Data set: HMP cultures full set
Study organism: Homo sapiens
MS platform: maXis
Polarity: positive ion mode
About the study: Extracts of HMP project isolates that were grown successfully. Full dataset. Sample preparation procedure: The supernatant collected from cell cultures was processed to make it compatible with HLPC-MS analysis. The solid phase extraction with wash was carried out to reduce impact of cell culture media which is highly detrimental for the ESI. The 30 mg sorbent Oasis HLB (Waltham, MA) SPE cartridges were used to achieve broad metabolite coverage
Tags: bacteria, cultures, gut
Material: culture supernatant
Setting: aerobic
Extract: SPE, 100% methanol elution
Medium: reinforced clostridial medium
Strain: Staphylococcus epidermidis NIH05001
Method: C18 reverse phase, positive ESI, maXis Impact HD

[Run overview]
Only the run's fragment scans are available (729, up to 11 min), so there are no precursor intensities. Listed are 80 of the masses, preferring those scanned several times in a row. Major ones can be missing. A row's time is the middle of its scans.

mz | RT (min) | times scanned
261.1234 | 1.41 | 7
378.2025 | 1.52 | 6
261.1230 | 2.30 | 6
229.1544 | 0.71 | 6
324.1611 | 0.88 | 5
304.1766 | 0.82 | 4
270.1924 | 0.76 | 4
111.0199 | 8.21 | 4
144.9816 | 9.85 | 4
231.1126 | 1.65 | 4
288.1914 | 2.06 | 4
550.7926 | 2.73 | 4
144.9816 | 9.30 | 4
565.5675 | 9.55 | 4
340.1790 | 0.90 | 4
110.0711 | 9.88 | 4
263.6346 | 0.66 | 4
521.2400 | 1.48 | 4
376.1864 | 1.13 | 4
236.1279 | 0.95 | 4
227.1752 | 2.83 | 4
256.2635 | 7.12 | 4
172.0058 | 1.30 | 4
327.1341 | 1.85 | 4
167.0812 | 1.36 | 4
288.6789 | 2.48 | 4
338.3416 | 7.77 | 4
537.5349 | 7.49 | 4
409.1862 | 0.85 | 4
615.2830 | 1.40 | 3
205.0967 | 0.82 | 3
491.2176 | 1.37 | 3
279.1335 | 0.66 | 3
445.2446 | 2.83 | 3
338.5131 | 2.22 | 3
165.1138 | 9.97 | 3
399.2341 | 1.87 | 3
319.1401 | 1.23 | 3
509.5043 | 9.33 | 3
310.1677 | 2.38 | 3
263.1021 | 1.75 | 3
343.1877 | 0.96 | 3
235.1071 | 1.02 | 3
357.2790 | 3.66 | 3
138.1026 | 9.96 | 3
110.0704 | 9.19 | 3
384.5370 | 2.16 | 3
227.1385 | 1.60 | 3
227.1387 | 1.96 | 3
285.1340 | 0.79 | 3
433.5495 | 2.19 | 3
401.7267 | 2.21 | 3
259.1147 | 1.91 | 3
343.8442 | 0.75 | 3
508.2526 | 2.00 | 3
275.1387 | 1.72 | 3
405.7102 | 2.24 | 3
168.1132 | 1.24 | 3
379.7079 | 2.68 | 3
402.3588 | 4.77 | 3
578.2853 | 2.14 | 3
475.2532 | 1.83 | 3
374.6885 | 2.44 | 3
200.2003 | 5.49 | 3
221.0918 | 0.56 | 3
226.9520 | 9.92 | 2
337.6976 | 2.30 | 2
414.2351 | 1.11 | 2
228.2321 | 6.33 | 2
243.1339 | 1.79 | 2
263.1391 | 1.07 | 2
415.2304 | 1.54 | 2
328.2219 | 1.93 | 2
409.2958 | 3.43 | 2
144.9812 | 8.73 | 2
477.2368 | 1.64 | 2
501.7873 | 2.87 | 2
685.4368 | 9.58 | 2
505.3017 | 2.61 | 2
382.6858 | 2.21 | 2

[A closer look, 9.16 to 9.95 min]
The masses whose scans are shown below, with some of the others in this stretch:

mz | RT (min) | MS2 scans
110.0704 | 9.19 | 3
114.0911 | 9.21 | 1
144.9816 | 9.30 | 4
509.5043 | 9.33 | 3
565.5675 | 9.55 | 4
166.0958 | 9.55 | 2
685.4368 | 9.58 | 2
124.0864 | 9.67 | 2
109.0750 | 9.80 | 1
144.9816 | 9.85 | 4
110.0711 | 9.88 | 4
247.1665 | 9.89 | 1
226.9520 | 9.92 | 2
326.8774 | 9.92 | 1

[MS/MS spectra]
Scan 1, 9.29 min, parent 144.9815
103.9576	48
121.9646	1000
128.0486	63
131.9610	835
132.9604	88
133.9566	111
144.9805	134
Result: Likely inorganic or metal-containing ion.

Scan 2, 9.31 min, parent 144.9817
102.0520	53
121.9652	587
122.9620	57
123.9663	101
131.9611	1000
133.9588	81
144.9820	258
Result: Likely inorganic or metal-containing ion.

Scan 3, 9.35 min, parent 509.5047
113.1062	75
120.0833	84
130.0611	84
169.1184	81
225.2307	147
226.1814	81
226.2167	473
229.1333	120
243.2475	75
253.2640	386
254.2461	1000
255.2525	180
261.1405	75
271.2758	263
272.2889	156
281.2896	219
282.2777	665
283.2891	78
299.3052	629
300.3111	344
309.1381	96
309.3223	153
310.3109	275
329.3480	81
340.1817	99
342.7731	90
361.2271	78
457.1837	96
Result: By mass alone: 113.1062 C6H13N2+. Formula candidates: C32H65N2O2+ 0.48. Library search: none.

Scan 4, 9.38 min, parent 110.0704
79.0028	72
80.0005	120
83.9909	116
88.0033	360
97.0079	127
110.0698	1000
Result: Tentative composition C5H8N3+. This scan alone may not settle the call.

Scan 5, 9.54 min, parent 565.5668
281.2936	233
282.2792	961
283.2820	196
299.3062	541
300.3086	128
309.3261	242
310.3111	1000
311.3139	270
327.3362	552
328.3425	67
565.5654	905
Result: [M+H]+ of C36H72N2O2; probably N-[2-(hexadecanoylamino)ethyl]octadecanamide, CCCCCCCCCCCCCCCCCC(=O)NCCNC(=O)CCCCCCCCCCCCCCC or a near isomer.
Fragment ions: 565.5654 C36H73N2O2+ (precursor); 327.3362 C20H43N2O+; 310.3111 C20H40NO+; 309.3261 C20H41N2+; 299.3062 C18H39N2O+; 282.2792 C18H36NO+; 281.2936 C18H37N2+

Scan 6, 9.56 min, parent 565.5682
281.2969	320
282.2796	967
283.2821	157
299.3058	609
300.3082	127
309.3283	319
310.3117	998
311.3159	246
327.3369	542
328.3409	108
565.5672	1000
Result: [M+H]+ of C36H72N2O2; probably N-[2-(hexadecanoylamino)ethyl]octadecanamide, CCCCCCCCCCCCCCCCCC(=O)NCCNC(=O)CCCCCCCCCCCCCCC or a near isomer.
Fragment ions: 565.5672 C36H73N2O2+ (precursor); 327.3369 C20H43N2O+; 310.3117 C20H40NO+; 299.3058 C18H39N2O+; 282.2796 C18H36NO+

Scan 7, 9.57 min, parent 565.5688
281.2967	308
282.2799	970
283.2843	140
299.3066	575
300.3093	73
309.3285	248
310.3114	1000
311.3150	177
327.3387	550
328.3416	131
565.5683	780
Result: [M+H]+ of C36H72N2O2; probably N-[2-(hexadecanoylamino)ethyl]octadecanamide, CCCCCCCCCCCCCCCCCC(=O)NCCNC(=O)CCCCCCCCCCCCCCC or a near isomer.
Fragment ions: 565.5683 C36H73N2O2+ (precursor); 310.3114 C20H40NO+; 299.3066 C18H39N2O+; 282.2799 C18H36NO+

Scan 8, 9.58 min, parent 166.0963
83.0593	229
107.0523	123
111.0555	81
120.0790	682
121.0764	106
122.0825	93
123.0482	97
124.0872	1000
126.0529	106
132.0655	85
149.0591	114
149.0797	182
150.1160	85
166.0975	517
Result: By mass alone: 111.0555 C5H7N2O+. No formula scored well. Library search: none.

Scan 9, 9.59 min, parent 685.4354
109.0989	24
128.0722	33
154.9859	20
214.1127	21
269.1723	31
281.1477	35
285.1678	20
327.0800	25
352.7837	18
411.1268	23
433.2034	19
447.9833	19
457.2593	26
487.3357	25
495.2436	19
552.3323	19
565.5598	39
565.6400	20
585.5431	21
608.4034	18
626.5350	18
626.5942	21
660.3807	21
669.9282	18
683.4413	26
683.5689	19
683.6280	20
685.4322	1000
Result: Tentative composition C42H63NaO4P+. This scan alone may not settle the call.

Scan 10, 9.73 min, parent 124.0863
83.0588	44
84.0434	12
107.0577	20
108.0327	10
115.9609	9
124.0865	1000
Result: Composition C6H10N3+; not identified further. This scan alone may not settle the call.

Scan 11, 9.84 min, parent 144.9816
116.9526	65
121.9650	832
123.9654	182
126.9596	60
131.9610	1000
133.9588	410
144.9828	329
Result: Likely inorganic or metal-containing ion.

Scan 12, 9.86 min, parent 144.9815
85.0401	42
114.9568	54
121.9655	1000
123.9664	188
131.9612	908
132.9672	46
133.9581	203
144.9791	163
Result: Likely inorganic or metal-containing ion.

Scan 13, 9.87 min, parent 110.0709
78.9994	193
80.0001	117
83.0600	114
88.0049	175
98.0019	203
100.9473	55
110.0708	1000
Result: C5H8N3+; most likely C5H7N3 as [M+H]+. No structure assigned.

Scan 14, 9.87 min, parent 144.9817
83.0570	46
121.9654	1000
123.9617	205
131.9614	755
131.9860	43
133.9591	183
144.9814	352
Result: Likely inorganic or metal-containing ion.

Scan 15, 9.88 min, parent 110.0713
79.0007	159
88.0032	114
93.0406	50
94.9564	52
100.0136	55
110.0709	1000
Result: C5H8N3+; most likely C5H7N3 as [M+H]+. No structure assigned.

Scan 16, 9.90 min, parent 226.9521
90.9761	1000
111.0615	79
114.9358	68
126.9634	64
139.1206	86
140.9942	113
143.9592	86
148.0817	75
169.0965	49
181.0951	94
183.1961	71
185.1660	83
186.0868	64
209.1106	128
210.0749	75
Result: Likely salt cluster ion. This scan alone may not settle the call.

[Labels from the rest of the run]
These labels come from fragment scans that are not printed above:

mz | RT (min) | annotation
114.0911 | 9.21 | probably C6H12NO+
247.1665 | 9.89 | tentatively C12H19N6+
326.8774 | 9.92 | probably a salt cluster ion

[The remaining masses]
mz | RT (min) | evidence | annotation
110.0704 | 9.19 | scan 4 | tentatively C5H8N3+
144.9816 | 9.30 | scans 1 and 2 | probably an inorganic or metal-containing ion
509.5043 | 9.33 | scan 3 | unlabelled
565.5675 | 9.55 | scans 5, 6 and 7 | likely N-[2-(hexadecanoylamino)ethyl]octadecanamide or an isomer, C36H72N2O2 [M+H]+, usually a lab contaminant
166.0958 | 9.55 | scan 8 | unlabelled
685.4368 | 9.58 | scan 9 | tentatively C42H63NaO4P+
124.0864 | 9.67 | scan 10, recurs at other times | probably C6H10N3+ (perhaps background, or a peak's tail)
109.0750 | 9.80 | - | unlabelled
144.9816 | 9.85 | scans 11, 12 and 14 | probably an inorganic or metal-containing ion
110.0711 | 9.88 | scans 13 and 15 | probably C5H7N3 [M+H]+
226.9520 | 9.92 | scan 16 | probably a salt cluster ion